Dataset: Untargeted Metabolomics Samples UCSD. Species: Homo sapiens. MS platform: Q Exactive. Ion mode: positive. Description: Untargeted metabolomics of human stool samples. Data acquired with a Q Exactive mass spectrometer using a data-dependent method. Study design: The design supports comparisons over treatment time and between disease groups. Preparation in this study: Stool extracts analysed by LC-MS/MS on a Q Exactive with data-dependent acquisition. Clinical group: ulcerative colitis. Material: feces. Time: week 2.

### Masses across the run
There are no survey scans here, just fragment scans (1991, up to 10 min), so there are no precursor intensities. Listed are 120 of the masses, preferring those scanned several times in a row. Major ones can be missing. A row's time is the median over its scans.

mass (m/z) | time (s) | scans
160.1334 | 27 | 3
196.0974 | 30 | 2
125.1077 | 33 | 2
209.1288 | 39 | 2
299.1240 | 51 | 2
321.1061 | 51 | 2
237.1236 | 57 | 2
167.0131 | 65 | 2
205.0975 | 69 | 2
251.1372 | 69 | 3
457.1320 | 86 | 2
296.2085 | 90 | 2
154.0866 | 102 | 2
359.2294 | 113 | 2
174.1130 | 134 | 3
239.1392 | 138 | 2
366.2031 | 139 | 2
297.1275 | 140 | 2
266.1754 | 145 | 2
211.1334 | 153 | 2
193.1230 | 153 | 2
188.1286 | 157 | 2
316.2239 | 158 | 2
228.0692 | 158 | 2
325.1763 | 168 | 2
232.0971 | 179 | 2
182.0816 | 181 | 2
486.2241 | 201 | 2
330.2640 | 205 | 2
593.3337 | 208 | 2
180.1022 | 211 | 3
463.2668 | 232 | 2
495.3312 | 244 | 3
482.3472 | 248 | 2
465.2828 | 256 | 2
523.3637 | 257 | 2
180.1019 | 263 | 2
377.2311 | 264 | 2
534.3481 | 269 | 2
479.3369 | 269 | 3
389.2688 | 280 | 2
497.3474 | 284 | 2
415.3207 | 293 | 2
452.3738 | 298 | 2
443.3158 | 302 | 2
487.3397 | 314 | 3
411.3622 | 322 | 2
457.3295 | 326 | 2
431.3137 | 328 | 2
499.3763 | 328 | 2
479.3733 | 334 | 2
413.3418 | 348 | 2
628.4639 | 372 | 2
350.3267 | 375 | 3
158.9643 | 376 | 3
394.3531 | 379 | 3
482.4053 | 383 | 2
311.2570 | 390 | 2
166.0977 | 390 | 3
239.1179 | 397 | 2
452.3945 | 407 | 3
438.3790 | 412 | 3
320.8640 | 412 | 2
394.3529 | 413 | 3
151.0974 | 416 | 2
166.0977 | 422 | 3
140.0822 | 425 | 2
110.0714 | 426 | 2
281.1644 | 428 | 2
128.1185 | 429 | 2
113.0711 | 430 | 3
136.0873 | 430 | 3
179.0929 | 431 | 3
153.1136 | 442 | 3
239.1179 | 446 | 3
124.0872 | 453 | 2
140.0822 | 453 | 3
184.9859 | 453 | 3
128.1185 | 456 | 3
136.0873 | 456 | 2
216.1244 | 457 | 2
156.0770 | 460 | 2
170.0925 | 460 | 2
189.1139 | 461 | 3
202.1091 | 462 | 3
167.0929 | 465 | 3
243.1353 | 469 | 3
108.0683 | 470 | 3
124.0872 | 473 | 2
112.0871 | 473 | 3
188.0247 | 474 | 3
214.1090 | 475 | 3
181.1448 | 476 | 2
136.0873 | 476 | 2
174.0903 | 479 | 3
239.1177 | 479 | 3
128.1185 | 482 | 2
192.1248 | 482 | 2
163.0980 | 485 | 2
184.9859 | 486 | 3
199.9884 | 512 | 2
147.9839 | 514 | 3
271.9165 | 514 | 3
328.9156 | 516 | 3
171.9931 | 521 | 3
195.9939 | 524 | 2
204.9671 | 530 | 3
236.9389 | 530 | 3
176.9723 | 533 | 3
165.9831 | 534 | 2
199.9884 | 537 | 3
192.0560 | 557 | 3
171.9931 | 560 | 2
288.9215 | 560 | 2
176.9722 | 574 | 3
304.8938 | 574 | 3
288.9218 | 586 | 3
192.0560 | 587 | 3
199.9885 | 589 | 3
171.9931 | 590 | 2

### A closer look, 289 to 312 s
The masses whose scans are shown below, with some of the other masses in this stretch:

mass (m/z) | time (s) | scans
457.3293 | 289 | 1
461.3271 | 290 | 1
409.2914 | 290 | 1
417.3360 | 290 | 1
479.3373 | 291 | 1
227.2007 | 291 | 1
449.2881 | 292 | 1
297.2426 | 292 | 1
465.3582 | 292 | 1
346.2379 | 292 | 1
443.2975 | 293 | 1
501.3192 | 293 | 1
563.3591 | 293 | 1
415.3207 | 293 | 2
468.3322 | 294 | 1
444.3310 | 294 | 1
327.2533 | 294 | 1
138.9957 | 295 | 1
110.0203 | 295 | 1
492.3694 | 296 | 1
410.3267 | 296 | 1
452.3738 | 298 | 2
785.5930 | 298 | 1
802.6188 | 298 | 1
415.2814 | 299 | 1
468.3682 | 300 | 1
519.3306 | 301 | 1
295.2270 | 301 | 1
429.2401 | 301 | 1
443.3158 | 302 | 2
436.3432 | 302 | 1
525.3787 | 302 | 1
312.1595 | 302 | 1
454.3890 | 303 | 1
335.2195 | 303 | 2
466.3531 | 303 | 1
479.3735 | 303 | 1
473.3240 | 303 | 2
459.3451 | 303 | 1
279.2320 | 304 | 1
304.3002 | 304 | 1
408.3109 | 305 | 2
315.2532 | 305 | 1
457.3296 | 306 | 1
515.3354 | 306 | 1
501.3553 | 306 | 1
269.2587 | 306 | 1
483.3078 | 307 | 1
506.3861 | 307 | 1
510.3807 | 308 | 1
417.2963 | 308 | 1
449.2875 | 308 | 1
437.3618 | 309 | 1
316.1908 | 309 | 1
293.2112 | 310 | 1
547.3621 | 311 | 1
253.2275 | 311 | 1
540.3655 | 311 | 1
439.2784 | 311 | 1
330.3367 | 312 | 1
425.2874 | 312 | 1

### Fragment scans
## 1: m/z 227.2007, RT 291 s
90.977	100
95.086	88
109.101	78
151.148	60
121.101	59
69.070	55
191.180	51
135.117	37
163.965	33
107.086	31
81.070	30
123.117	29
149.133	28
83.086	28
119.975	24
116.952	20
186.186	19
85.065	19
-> Likely formula C14H26O2 ([M+H]+, ion C14H27O2+).
Assigned peaks: 191.180 C14H23+ (2 H2O lost) | 151.148 C11H19+ (C3H8O2 lost) | 149.133 C11H17+ | 123.117 C9H15+ | 121.101 C9H13+ | 109.101 C8H13+ | 107.086 C8H11+ | 95.086 C7H11+ | 85.065 C5H9O+ | 83.086 C6H11+ | 81.070 C6H9+ | 69.070 C5H9+

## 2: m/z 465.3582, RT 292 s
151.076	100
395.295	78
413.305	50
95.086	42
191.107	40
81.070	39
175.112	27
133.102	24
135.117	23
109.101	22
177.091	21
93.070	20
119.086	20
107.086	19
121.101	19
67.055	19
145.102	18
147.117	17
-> Likely formula C28H48O5 ([M+H]+, ion C28H49O5+). A better scan would help confirm this.
Assigned peaks: 413.305 C27H41O3+ | 395.295 C27H39O2+ | 191.107 C12H15O2+ | 177.091 C11H13O2+ | 175.112 C12H15O+ | 151.076 C9H11O2+ | 147.117 C11H15+ | 145.102 C11H13+ | 135.117 C10H15+ | 133.102 C10H13+ | 121.101 C9H13+ | 119.086 C9H11+ | 109.101 C8H13+ | 107.086 C8H11+ | 95.086 C7H11+ | 93.070 C7H9+ | 81.070 C6H9+ | 67.055 C5H7+
Ranked candidates for C28H48O5 [M+H]+: Cc1c(O)cc2c(c1C)OC(C)(CCCC(C)CCCC(C)(O)CCC(O)C(C)(C)O)CC2 (in silico) 11% | none of these 89%

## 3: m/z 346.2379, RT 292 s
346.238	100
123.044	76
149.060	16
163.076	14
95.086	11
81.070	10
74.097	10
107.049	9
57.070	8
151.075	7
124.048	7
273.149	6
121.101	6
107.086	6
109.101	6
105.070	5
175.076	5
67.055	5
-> Likely formula C21H31NO3 ([M+H]+, ion C21H32NO3+).
Assigned peaks: 346.238 C21H32NO3+ precursor | 273.149 C17H21O3+ (C4H11N lost) | 175.076 C11H11O2+ | 163.076 C10H11O2+ | 151.075 C9H11O2+ | 149.060 C9H9O2+ | 123.044 C7H7O2+ | 121.101 C9H13+ | 109.101 C8H13+ | 107.086 C8H11+ | 107.049 C7H7O+ | 105.070 C8H9+ | 95.086 C7H11+ | 81.070 C6H9+ | 74.097 C4H12N+ | 67.055 C5H7+ | 57.070 C4H9+
Ranked candidates for C21H31NO3 [M+H]+: CC(C)CNC(=O)C=CC=CCCCCCCc1ccc(O)c(O)c1 (in silico) 21% | none of these 79%

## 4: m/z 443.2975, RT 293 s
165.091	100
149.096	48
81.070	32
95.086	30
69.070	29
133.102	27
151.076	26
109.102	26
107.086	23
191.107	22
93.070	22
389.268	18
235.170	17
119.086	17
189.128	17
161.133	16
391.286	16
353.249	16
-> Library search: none. Formula: undetermined. Low-mass fragments fit 161.133 C12H17+, 149.096 C10H13O+, 133.102 C10H13+, 119.086 C9H11+, 109.102 C8H13+, 107.086 C8H11+, 95.086 C7H11+, 93.070 C7H9+, 81.070 C6H9+, 69.070 C5H9+.

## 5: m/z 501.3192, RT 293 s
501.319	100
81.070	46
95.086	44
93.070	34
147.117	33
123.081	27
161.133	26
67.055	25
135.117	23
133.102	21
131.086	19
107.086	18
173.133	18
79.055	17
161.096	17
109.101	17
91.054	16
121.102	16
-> Likely formula C28H46O6 ([M+Na]+, ion C28H46NaO6+). Another ion of the same compound would help confirm this.
Assigned peaks: 501.319 C28H46NaO6+ precursor | 173.133 C13H17+ | 161.133 C12H17+ | 161.096 C11H13O+ | 147.117 C11H15+ | 135.117 C10H15+ | 133.102 C10H13+ | 131.086 C10H11+ | 123.081 C8H11O+ | 121.102 C9H13+ | 109.101 C8H13+ | 107.086 C8H11+ | 95.086 C7H11+ | 93.070 C7H9+ | 91.054 C7H7+ | 81.070 C6H9+ | 79.055 C6H7+ | 67.055 C5H7+

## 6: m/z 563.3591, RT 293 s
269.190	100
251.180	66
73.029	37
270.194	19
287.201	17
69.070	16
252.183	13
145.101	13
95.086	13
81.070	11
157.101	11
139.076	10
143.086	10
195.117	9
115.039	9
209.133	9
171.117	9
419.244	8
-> Likely formula C32H50O8 ([M+H]+, ion C32H51O8+).
Assigned peaks: 419.244 C24H35O6+ | 287.201 C19H27O2+ | 269.190 C19H25O+ | 251.180 C19H23+ | 209.133 C16H17+ | 195.117 C15H15+ | 171.117 C13H15+ | 157.101 C12H13+ | 145.101 C11H13+ | 143.086 C11H11+ | 139.076 C8H11O2+ | 115.039 C5H7O3+ | 95.086 C7H11+ | 81.070 C6H9+ | 73.029 C3H5O2+ | 69.070 C5H9+
Ranked candidates for C32H50O8 [M+H]+: CC1CCC2(OC1)OC1CC3C4CC=C5CC(O)CC(OC6OCC(O)C(O)C6O)C5(C)C4CCC3(C)C1C2C (in silico) 7% | CC1CCC2(OC1)OC1CC3C4CC=C5CC(OC6OCC(O)C(O)C6O)CC(O)C5(C)C4CCC3(C)C1C2C (in silico) 3% | none of these 90%

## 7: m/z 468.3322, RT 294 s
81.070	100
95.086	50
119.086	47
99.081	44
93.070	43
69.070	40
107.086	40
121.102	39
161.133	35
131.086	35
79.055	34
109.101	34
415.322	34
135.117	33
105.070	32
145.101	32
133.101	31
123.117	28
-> Composition C26H46NO6+; not identified further.
Assigned peaks: 161.133 C12H17+ | 145.101 C11H13+ | 135.117 C10H15+ | 133.101 C10H13+ | 131.086 C10H11+ | 123.117 C9H15+ | 121.102 C9H13+ | 119.086 C9H11+ | 109.101 C8H13+ | 107.086 C8H11+ | 105.070 C8H9+ | 99.081 C6H11O+ | 95.086 C7H11+ | 93.070 C7H9+ | 81.070 C6H9+ | 79.055 C6H7+ | 69.070 C5H9+

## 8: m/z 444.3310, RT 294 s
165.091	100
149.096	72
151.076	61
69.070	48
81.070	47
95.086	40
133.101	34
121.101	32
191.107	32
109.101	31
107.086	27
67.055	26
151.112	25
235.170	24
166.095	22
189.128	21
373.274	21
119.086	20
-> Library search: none. Formula candidates: C24H46NO6+, score 0.47. Low-mass fragments fit 151.112 C10H15O+, 151.076 C9H11O2+, 149.096 C10H13O+, 133.101 C10H13+, 121.101 C9H13+, 119.086 C9H11+, 109.101 C8H13+, 107.086 C8H11+, 95.086 C7H11+, 81.070 C6H9+, 69.070 C5H9+, 67.055 C5H7+.

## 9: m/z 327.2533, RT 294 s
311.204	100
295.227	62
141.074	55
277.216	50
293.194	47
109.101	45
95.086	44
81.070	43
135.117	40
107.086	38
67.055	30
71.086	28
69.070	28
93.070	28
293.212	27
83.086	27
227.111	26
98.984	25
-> Composition C19H35O4+; not identified further.
Assigned peaks: 295.227 C18H31O3+ (CH4O lost) | 293.212 C18H29O3+ | 277.216 C18H29O2+ | 135.117 C10H15+ | 109.101 C8H13+ | 107.086 C8H11+ | 95.086 C7H11+ | 93.070 C7H9+ | 83.086 C6H11+ | 81.070 C6H9+ | 71.086 C5H11+ | 69.070 C5H9+ | 67.055 C5H7+

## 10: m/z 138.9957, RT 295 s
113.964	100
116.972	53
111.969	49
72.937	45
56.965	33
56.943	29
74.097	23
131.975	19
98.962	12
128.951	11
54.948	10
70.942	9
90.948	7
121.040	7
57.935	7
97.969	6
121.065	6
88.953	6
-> Likely inorganic or metal-containing ion.

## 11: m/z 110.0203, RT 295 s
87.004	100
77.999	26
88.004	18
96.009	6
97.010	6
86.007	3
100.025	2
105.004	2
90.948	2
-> Likely inorganic or metal-containing ion.

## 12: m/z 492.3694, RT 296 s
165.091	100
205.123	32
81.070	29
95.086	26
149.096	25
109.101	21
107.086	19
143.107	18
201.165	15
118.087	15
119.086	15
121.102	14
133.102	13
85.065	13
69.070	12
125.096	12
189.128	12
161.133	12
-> Composition C29H50NO5+; not identified further.
Assigned peaks: 205.123 C13H17O2+ | 201.165 C15H21+ | 189.128 C13H17O+ | 165.091 C10H13O2+ | 161.133 C12H17+ | 149.096 C10H13O+ | 143.107 C8H15O2+ | 133.102 C10H13+ | 125.096 C8H13O+ | 121.102 C9H13+ | 119.086 C9H11+ | 118.087 C5H12NO2+ | 109.101 C8H13+ | 107.086 C8H11+ | 95.086 C7H11+ | 85.065 C5H9O+ | 81.070 C6H9+ | 69.070 C5H9+

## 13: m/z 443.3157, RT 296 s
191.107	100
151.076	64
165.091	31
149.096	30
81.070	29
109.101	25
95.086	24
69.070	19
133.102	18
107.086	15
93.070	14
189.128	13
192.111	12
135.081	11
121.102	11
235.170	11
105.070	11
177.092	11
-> Composition C28H43O4+; not identified further.
Assigned peaks: 235.170 C15H23O2+ | 191.107 C12H15O2+ | 189.128 C13H17O+ | 177.092 C11H13O2+ | 165.091 C10H13O2+ | 151.076 C9H11O2+ | 149.096 C10H13O+ | 135.081 C9H11O+ | 133.102 C10H13+ | 121.102 C9H13+ | 109.101 C8H13+ | 107.086 C8H11+ | 105.070 C8H9+ | 95.086 C7H11+ | 93.070 C7H9+ | 81.070 C6H9+ | 69.070 C5H9+

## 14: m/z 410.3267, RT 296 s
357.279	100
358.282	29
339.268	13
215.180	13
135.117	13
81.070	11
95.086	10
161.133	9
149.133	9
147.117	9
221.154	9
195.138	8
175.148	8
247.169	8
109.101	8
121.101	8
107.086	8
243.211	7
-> [M+NH4]+, C24H40O4, CC(CCC(=O)O)C1CCC2C3CCC4CC(O)CCC4(C)C3CC(O)C12C, Deoxycholic acid [level 2] The isomer ChenoDeoxyCholic acid (CC(CCC(=O)O)C1CCC2C3C(O)CC4CC(O)CCC4(C)C3CCC12C) fits about as well.
Assigned peaks: 357.279 C24H37O2+ (2 H2O + NH3 lost) | 339.268 C24H35O+ | 221.154 C14H21O2+ | 215.180 C16H23+ | 195.138 C12H19O2+ | 175.148 C13H19+ | 161.133 C12H17+ | 149.133 C11H17+ | 147.117 C11H15+ | 135.117 C10H15+ | 121.101 C9H13+ | 109.101 C8H13+ | 107.086 C8H11+ | 95.086 C7H11+ | 81.070 C6H9+

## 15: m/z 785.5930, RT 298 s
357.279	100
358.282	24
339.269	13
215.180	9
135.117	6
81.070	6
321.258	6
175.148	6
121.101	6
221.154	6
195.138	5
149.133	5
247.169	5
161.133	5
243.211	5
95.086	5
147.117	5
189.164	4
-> Comes out with scan 14, and the two masses fit one molecule, C24H40O4, as [M+NH4]+ there and [2M+H]+ here. That would make the ion C48H81O8+.
Assigned peaks: 357.279 C24H37O2+ | 339.269 C24H35O+ | 321.258 C24H33+ | 247.169 C16H23O2+ | 243.211 C18H27+ | 221.154 C14H21O2+ | 215.180 C16H23+ | 195.138 C12H19O2+ | 189.164 C14H21+ | 175.148 C13H19+ | 161.133 C12H17+ | 149.133 C11H17+ | 147.117 C11H15+ | 135.117 C10H15+ | 121.101 C9H13+ | 95.086 C7H11+ | 81.070 C6H9+

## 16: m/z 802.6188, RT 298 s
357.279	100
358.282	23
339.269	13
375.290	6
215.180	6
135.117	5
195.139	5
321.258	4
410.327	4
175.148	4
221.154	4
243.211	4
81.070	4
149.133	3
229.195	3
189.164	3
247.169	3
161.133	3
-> Elutes with scan 14, and together they fit one molecule, C24H40O4, as [M+NH4]+ there and [2M+NH4]+ here. So this ion is probably C48H84NO8+.
Assigned peaks: 375.290 C24H39O3+ | 357.279 C24H37O2+ | 339.269 C24H35O+ | 321.258 C24H33+ | 215.180 C16H23+ | 195.139 C12H19O2+ | 135.117 C10H15+

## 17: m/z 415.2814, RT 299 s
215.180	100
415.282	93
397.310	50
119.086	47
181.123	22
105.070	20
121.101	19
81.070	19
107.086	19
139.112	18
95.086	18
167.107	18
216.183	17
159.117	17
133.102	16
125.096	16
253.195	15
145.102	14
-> Appears at about the same time as scan 14, and the two masses fit one molecule, C24H40O4, as [M+NH4]+ there and [M+Na]+ here. The ion is then C24H40NaO4+.
Assigned peaks: 415.282 C24H40NaO4+ precursor | 215.180 C16H23+ | 181.123 C11H17O2+ | 167.107 C10H15O2+ | 159.117 C12H15+ | 145.102 C11H13+ | 139.112 C9H15O+ | 133.102 C10H13+ | 125.096 C8H13O+ | 121.101 C9H13+ | 119.086 C9H11+ | 107.086 C8H11+ | 105.070 C8H9+ | 95.086 C7H11+ | 81.070 C6H9+
Ranked candidates for C24H40O4 [M+Na]+: Deoxycholic acid, CC(CCC(=O)O)C1CCC2C3CCC4CC(O)CCC4(C)C3CC(O)C12C 10% | ChenoDeoxyCholic acid, CC(CCC(=O)O)C1CCC2C3C(O)CC4CC(O)CCC4(C)C3CCC12C 10% | Hyodeoxycholic acid, CC(CCC(=O)O)C1CCC2C3CC(O)C4CC(O)CCC4(C)C3CCC12C 5% | CC(CCC(=O)O)C1CCC2C3CCC4CC(O)CCC4(C)C3C(O)CC12C 4% | Isodeoxycholic acid, CC(CCC(=O)O)C1CCC2C3C(O)CC4CCCCC4(C)C3CC(O)C12C 3% | none of these 68%

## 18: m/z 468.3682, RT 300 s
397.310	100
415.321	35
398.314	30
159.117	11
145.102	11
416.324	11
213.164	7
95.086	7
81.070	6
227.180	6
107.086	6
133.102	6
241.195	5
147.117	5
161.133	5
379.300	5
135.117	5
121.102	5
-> Putatively trihydroxycholestanoic acid (C27H46O5, [M+NH4]+): CC(CCCC(C)C1CCC2C3C(O)CC4CC(O)CCC4(C)C3CC(O)C12C)C(=O)O.
Assigned peaks: 415.321 C27H43O3+ (2 H2O + NH3 lost) | 397.310 C27H41O2+ | 379.300 C27H39O+ | 241.195 C18H25+ | 227.180 C17H23+ | 213.164 C16H21+ | 161.133 C12H17+ | 159.117 C12H15+ | 147.117 C11H15+ | 145.102 C11H13+ | 135.117 C10H15+ | 133.102 C10H13+ | 121.102 C9H13+ | 107.086 C8H11+ | 95.086 C7H11+ | 81.070 C6H9+

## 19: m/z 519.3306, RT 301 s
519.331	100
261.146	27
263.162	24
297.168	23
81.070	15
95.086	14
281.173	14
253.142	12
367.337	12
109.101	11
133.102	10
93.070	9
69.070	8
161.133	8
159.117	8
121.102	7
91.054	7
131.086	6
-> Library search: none. Formula: undetermined. Low-mass fragments fit 161.133 C12H17+, 159.117 C12H15+, 133.102 C10H13+, 131.086 C10H11+, 121.102 C9H13+, 109.101 C8H13+, 95.086 C7H11+, 93.070 C7H9+, 91.054 C7H7+, 81.070 C6H9+, 69.070 C5H9+. Commonly read as 91.054 (benzyl or tropylium), though other structures fit.

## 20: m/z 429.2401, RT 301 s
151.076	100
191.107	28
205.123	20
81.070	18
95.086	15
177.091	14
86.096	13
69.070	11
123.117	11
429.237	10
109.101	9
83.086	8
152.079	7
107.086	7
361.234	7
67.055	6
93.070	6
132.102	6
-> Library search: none. Formula candidates: C24H33N2O5+, score 0.13. Low-mass fragments fit 132.102 C6H14NO2+, 123.117 C9H15+, 109.101 C8H13+, 107.086 C8H11+, 95.086 C7H11+, 93.070 C7H9+, 86.096 C5H12N+, 83.086 C6H11+, 81.070 C6H9+, 69.070 C5H9+, 67.055 C5H7+.

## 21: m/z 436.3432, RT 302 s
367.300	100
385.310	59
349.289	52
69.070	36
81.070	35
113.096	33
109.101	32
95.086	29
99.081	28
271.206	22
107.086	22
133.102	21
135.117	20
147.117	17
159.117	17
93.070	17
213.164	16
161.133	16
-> Tentative composition C26H46NO4+.
Assigned peaks: 213.164 C16H21+ | 161.133 C12H17+ | 159.117 C12H15+ | 147.117 C11H15+ | 135.117 C10H15+ | 133.102 C10H13+ | 113.096 C7H13O+ | 109.101 C8H13+ | 107.086 C8H11+ | 99.081 C6H11O+ | 95.086 C7H11+ | 93.070 C7H9+ | 81.070 C6H9+ | 69.070 C5H9+

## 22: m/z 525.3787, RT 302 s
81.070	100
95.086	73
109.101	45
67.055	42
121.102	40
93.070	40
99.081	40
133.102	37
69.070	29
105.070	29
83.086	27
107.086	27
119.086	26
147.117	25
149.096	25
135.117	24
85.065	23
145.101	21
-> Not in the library, but it fragments like 2alpha,3beta,12alpha,21,24(R),25-Hexahydroxylanost-8-ene (CC(C)(O)C(O)CCC(CO)C1CCC2(C)C3=C(CC(O)C12C)C1(C)CC(O)C(O)C(C)(C)C1CC3) offset by +15.9949 = +O. 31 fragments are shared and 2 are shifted. Ion C30H53O7+, neutral C30H52O7. The scaffold is a hypothesis.
Assigned peaks: 149.096 C10H13O+ | 147.117 C11H15+ | 145.101 C11H13+ | 135.117 C10H15+ | 133.102 C10H13+ | 121.102 C9H13+ | 119.086 C9H11+ | 109.101 C8H13+ | 107.086 C8H11+ | 105.070 C8H9+ | 99.081 C6H11O+ | 95.086 C7H11+ | 93.070 C7H9+ | 85.065 C5H9O+ | 83.086 C6H11+ | 81.070 C6H9+ | 69.070 C5H9+ | 67.055 C5H7+

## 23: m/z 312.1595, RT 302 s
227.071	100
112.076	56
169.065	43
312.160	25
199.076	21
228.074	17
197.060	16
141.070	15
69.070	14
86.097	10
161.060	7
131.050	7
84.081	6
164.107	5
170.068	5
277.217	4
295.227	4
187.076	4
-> [M+H]+ of C19H21NO3, probably Piperettine, O=C(C=CC=CC=Cc1ccc2c(c1)OCO2)N1CCCCC1. Class: Benzodioxoles.
Assigned peaks: 312.160 C19H22NO3+ precursor | 227.071 C14H11O3+ (C5H11N lost) | 199.076 C13H11O2+ | 197.060 C13H9O2+ | 169.065 C12H9O+ | 164.107 C10H14NO+ | 161.060 C10H9O2+ | 141.070 C11H9+ | 131.050 C9H7O+ | 112.076 C6H10NO+ | 86.097 C5H12N+ | 84.081 C5H10N+ tetrahydropyridinium (piperidine type) | 69.070 C5H9+
Ranked candidates for C19H21NO3 [M+H]+: Piperettine, O=C(C=CC=CC=Cc1ccc2c(c1)OCO2)N1CCCCC1 72% | none of these 28%

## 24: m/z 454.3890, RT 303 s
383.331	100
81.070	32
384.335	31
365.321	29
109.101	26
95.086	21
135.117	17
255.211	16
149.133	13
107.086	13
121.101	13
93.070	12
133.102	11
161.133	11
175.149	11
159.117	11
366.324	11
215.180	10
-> Likely formula C27H48O4 ([M+NH4]+, ion C27H52NO4+).
Assigned peaks: 383.331 C27H43O+ | 365.321 C27H41+ | 215.180 C16H23+ | 175.149 C13H19+ | 161.133 C12H17+ | 159.117 C12H15+ | 149.133 C11H17+ | 135.117 C10H15+ | 133.102 C10H13+ | 121.101 C9H13+ | 109.101 C8H13+ | 107.086 C8H11+ | 95.086 C7H11+ | 93.070 C7H9+ | 81.070 C6H9+
Ranked candidates for C27H48O4 [M+NH4]+: Cholestane-3,7,12,25-tetrol, CC(CCCC(C)(C)O)C1CCC2C3C(O)CC4CC(O)CCC4(C)C3CC(O)C12C 11% | 5beta-cholestane-3alpha,7alpha,12alpha,26-tetrol, CC(CO)CCCC(C)C1CCC2C3C(O)CC4CC(O)CCC4(C)C3CC(O)C12C 8% | 5beta-cholestane-3alpha,7alpha,12alpha,24-tetrol, CC(C)C(O)CCC(C)C1CCC2C3C(O)CC4CC(O)CCC4(C)C3CC(O)C12C 5% | 5beta-Cholestane-3alpha,7alpha,12alpha,23-tetrol, CC(C)CC(O)CC(C)C1CCC2C3C(O)CC4CC(O)CCC4(C)C3CC(O)C12C 3% | none of these 73%

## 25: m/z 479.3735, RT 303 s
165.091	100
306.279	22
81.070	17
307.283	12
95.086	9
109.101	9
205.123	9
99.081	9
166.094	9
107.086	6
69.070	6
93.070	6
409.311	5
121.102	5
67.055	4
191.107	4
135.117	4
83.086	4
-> Likely formula C29H50O5 ([M+H]+, ion C29H51O5+).
Assigned peaks: 409.311 C28H41O2+ | 205.123 C13H17O2+ | 191.107 C12H15O2+ | 165.091 C10H13O2+ | 121.102 C9H13+ | 109.101 C8H13+ | 107.086 C8H11+ | 99.081 C6H11O+ | 95.086 C7H11+ | 93.070 C7H9+ | 81.070 C6H9+ | 69.070 C5H9+ | 67.055 C5H7+
Ranked candidates for C29H50O5 [M+H]+: Cc1c(C)c2c(c(C)c1O)CCC(C)(CCCC(C)CCCC(C)(O)CCC(O)C(C)(C)O)O2 18% | CCC(O)C(O)CCC(C)(O)CCCC(C)CCCC1(C)CCc2c(C)c(O)c(C)c(C)c2O1 4% | Cc1c(C)c2c(c(C)c1O)CCC(C)(CCCC(CO)CCCC(CO)CCCC(C)CO)O2 4% | none of these 74%

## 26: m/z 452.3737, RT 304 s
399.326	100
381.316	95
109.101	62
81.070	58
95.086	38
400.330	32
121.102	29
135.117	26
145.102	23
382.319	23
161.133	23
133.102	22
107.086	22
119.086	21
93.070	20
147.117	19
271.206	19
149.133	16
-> Likely formula C27H46O4 ([M+NH4]+, ion C27H50NO4+).
Assigned peaks: 399.326 C27H43O2+ (2 H2O + NH3 lost) | 381.316 C27H41O+ | 161.133 C12H17+ | 149.133 C11H17+ | 147.117 C11H15+ | 145.102 C11H13+ | 135.117 C10H15+ | 133.102 C10H13+ | 121.102 C9H13+ | 119.086 C9H11+ | 109.101 C8H13+ | 107.086 C8H11+ | 95.086 C7H11+ | 93.070 C7H9+ | 81.070 C6H9+
Ranked candidates for C27H46O4 [M+NH4]+: 3alpha,7alpha,12alpha-trihydroxy-5beta-cholestan-26-al, CC(C=O)CCCC(C)C1CCC2C3C(O)CC4CC(O)CCC4(C)C3CC(O)C12C 12% | 5-Cholestene-3beta,7alpha,12alpha,25-tetrol, CC(CCCC(C)(C)O)C1CCC2C3C(O)C=C4CC(O)CCC4(C)C3CC(O)C12C 4% | CC(CCC(O)C(C)(C)O)C1CCC2C3C(O)CC4CC(=O)CCC4(C)C3CCC12C 3% | none of these 81%

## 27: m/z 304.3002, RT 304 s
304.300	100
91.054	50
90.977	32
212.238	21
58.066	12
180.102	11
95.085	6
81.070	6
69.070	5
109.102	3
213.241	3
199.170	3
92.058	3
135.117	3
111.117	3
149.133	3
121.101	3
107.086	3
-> Likely Benzododecinium, CCCCCCCCCCCC[N+](C)(C)Cc1ccccc1 or a close isomer (C21H38N, [M]+).
Assigned peaks: 304.300 C21H38N+ precursor | 212.238 C14H30N+ (C7H8 lost) | 149.133 C11H17+ | 135.117 C10H15+ | 121.101 C9H13+ | 111.117 C8H15+ | 109.102 C8H13+ | 107.086 C8H11+ | 95.085 C7H11+ | 91.054 C7H7+ | 81.070 C6H9+ | 69.070 C5H9+ | 58.066 C3H8N+

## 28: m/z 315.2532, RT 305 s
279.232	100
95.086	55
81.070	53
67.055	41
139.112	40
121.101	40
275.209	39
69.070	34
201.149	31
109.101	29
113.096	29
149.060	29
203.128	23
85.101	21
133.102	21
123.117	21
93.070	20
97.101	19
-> A weak lead: FA 18:1;O2, C18H34O4, [M+H]+.
Assigned peaks: 279.232 C18H31O2+ (2 H2O lost) | 203.128 C10H19O4+ | 201.149 C11H21O3+ | 139.112 C9H15O+ | 133.102 C10H13+ | 123.117 C9H15+ | 121.101 C9H13+ | 113.096 C7H13O+ | 109.101 C8H13+ | 97.101 C7H13+ | 95.086 C7H11+ | 93.070 C7H9+ | 85.101 C6H13+ | 81.070 C6H9+ | 69.070 C5H9+ | 67.055 C5H7+

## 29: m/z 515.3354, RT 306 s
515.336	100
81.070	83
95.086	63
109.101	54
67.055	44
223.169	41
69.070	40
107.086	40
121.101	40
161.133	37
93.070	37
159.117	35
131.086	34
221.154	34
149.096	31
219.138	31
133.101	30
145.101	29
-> Likely formula C29H48O6 ([M+Na]+, ion C29H48NaO6+). Another ion of the same compound would help confirm this.
Assigned peaks: 515.336 C29H48NaO6+ precursor | 223.169 C14H23O2+ | 221.154 C14H21O2+ | 219.138 C14H19O2+ | 161.133 C12H17+ | 159.117 C12H15+ | 149.096 C10H13O+ | 145.101 C11H13+ | 133.101 C10H13+ | 131.086 C10H11+ | 121.101 C9H13+ | 109.101 C8H13+ | 107.086 C8H11+ | 95.086 C7H11+ | 93.070 C7H9+ | 81.070 C6H9+ | 69.070 C5H9+ | 67.055 C5H7+

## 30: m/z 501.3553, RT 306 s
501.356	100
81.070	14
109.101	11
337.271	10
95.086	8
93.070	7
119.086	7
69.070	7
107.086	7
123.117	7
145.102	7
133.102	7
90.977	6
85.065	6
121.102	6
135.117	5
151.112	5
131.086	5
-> Appears at about the same time as scan 25, and together they fit one molecule, C29H50O5, as [M+H]+ there and [M+Na]+ here. That would make the ion C29H50NaO5+.
Assigned peaks: 501.356 C29H50NaO5+ precursor | 337.271 C19H38NaO3+ | 151.112 C10H15O+ | 145.102 C11H13+ | 135.117 C10H15+ | 133.102 C10H13+ | 131.086 C10H11+ | 123.117 C9H15+ | 121.102 C9H13+ | 119.086 C9H11+ | 109.101 C8H13+ | 107.086 C8H11+ | 95.086 C7H11+ | 93.070 C7H9+ | 85.065 C5H9O+ | 81.070 C6H9+ | 69.070 C5H9+

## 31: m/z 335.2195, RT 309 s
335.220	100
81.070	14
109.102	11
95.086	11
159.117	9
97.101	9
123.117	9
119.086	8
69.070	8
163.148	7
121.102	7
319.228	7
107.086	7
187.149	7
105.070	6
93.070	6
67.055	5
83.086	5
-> Likely formula C18H32O4 ([M+Na]+, ion C18H32NaO4+). Another ion of the same compound would help confirm this.
Assigned peaks: 335.220 C18H32NaO4+ precursor | 163.148 C12H19+ | 159.117 C12H15+ | 123.117 C9H15+ | 121.102 C9H13+ | 119.086 C9H11+ | 109.102 C8H13+ | 107.086 C8H11+ | 105.070 C8H9+ | 97.101 C7H13+ | 95.086 C7H11+ | 93.070 C7H9+ | 83.086 C6H11+ | 81.070 C6H9+ | 69.070 C5H9+ | 67.055 C5H7+

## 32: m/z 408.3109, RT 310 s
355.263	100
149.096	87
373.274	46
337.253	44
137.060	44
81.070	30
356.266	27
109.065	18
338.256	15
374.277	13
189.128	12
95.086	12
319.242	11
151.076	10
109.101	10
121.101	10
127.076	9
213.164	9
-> Likely formula C24H38O4 ([M+NH4]+, ion C24H42NO4+). Class: Steroids and steroid derivatives.
Assigned peaks: 373.274 C24H37O3+ (H2O + NH3 lost) | 355.263 C24H35O2+ (2 H2O + NH3 lost) | 337.253 C24H33O+ | 319.242 C24H31+ | 213.164 C16H21+ | 189.128 C13H17O+ | 151.076 C9H11O2+ | 149.096 C10H13O+ | 137.060 C8H9O2+ | 127.076 C7H11O2+ | 121.101 C9H13+ | 109.101 C8H13+ | 109.065 C7H9O+ | 95.086 C7H11+ | 81.070 C6H9+
Ranked candidates for C24H38O4 [M+NH4]+: 3a,7k-chenodeoxy-cholic-acid, CC(CCC(=O)O)C1CCC2C3C(=O)CC4CC(O)CCC4(C)C3CCC12C 23% | CC(CCC(=O)O)C1CCC2C3CC(=O)C4CC(O)CCC4(C)C3CCC12C 10% | Apocholic acid, CC(CCC(=O)O)C1CCC2=C3CCC4CC(O)CCC4(C)C3CC(O)C21C 9% | none of these 58%

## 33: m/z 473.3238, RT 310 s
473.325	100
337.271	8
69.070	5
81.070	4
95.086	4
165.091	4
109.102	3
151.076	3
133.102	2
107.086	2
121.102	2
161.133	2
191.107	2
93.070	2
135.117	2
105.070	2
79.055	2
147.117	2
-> Elutes with scan 18, and the two masses fit one molecule, C27H46O5, as [M+NH4]+ there and [M+Na]+ here. That would make the ion C27H46NaO5+.
Assigned peaks: 473.325 C27H46NaO5+ precursor | 337.271 C19H38NaO3+ | 191.107 C12H15O2+ | 165.091 C10H13O2+ | 161.133 C12H17+ | 151.076 C9H11O2+ | 147.117 C11H15+ | 135.117 C10H15+ | 133.102 C10H13+ | 121.102 C9H13+ | 109.102 C8H13+ | 107.086 C8H11+ | 105.070 C8H9+ | 95.086 C7H11+ | 93.070 C7H9+ | 81.070 C6H9+ | 79.055 C6H7+ | 69.070 C5H9+

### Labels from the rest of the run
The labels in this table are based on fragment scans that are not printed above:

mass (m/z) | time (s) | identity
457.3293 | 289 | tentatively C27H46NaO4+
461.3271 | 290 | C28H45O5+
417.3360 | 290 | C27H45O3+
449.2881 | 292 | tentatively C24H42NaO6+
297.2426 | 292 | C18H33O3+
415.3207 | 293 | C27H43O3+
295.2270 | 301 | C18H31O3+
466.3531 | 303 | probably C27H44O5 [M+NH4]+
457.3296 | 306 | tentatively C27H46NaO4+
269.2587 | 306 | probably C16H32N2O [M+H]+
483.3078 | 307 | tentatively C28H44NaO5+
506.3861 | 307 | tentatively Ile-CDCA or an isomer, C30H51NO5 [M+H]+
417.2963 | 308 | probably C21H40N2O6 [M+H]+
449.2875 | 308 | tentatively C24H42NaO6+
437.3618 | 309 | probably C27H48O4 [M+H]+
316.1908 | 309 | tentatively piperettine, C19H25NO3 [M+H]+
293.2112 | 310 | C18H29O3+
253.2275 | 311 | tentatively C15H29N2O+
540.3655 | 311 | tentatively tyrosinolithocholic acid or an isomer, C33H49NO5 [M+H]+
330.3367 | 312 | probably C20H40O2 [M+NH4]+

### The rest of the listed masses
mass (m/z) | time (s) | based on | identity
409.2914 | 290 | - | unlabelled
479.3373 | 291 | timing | probably [M+H]+ of the molecule that gives 501.3192 (C28H46O6)
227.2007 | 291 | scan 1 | probably C14H26O2 [M+H]+
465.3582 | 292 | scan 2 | probably C28H48O5 [M+H]+
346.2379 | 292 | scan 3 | probably C21H31NO3 [M+H]+
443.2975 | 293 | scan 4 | unlabelled
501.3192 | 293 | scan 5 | probably C28H46O6 [M+Na]+
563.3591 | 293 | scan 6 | probably C32H50O8 [M+H]+
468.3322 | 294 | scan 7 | C26H46NO6+
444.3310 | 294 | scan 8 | unlabelled
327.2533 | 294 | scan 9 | C19H35O4+
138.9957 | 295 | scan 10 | probably an inorganic or metal-containing ion
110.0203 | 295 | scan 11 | probably an inorganic or metal-containing ion
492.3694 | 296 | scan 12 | C29H50NO5+
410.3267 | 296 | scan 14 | putatively Deoxycholic acid or an isomer, C24H40O4 [M+NH4]+
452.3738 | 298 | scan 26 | probably C27H46O4 [M+NH4]+
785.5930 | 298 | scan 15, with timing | probably [2M+H]+ of the molecule that gives 410.3267 (putatively Deoxycholic acid or an isomer)
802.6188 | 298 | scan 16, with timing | probably [2M+NH4]+ of the molecule that gives 410.3267 (putatively Deoxycholic acid or an isomer)
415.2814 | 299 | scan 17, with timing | probably [M+Na]+ of the molecule that gives 410.3267 (putatively Deoxycholic acid or an isomer)
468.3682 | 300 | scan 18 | putatively trihydroxycholestanoic acid, C27H46O5 [M+NH4]+
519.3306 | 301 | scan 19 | unlabelled
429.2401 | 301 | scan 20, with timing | probably [M+K]+ of the molecule that gives 408.3109 (C24H38O4)
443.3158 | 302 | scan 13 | C28H43O4+
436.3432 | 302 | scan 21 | tentatively C26H46NO4+
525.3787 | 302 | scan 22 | C30H53O7+
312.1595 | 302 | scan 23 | likely Piperettine, C19H21NO3 [M+H]+
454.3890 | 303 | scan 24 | probably C27H48O4 [M+NH4]+
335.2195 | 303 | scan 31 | probably C18H32O4 [M+Na]+
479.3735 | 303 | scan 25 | probably C29H50O5 [M+H]+
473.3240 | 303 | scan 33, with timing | probably [M+Na]+ of the molecule that gives 468.3682 (putatively trihydroxycholestanoic acid)
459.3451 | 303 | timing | probably [M+Na]+ of the molecule that gives 454.3890 (C27H48O4)
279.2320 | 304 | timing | probably [M+H-2H2O]+ of the molecule that gives 315.2532 (tentatively FA 18:1;O2)
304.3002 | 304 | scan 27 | likely Benzododecinium or an isomer, C21H38N [M]+, usually a lab contaminant
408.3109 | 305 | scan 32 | probably C24H38O4 [M+NH4]+
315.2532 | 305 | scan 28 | tentatively FA 18:1;O2, C18H34O4 [M+H]+
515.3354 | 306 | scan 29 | probably C29H48O6 [M+Na]+
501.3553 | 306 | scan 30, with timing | probably [M+Na]+ of the molecule that gives 479.3735 (C29H50O5)
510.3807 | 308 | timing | probably [M+NH4]+ of the molecule that gives 515.3354 (C29H48O6)
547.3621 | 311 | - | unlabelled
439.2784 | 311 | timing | probably [M+Na]+ of the molecule that gives 417.2963 (C21H40N2O6)
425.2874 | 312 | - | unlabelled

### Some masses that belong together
- At 293 s, 2 masses probably come from one molecule, C28H46O6: 501.3192 [M+Na]+ and 479.3373 [M+H]+.
- At 296 s, 4 masses probably come from one molecule, putatively Deoxycholic acid or an isomer (C24H40O4): 410.3267 [M+NH4]+, 415.2814 [M+Na]+, 785.5930 [2M+H]+ and 802.6188 [2M+NH4]+.
- At 300 s, 2 masses probably come from one molecule, putatively trihydroxycholestanoic acid (C27H46O5): 468.3682 [M+NH4]+ and 473.3240 [M+Na]+.
- At 303 s, 2 masses probably come from one molecule, C27H48O4: 454.3890 [M+NH4]+ and 459.3451 [M+Na]+.
- At 303 s, 2 masses probably come from one molecule, C29H50O5: 479.3735 [M+H]+ and 501.3553 [M+Na]+.
- At 305 s, 2 masses probably come from one molecule, C24H38O4: 408.3109 [M+NH4]+ and 429.2401 [M+K]+.
- At 305 s, 2 masses probably come from one molecule, tentatively FA 18:1;O2 (C18H34O4): 315.2532 [M+H]+ and 279.2320 [M+H-2H2O]+.
- At 306 s, 2 masses probably come from one molecule, C29H48O6: 515.3354 [M+Na]+ and 510.3807 [M+NH4]+.
- At 308 s, 2 masses probably come from one molecule, C21H40N2O6: 417.2963 [M+H]+ and 439.2784 [M+Na]+.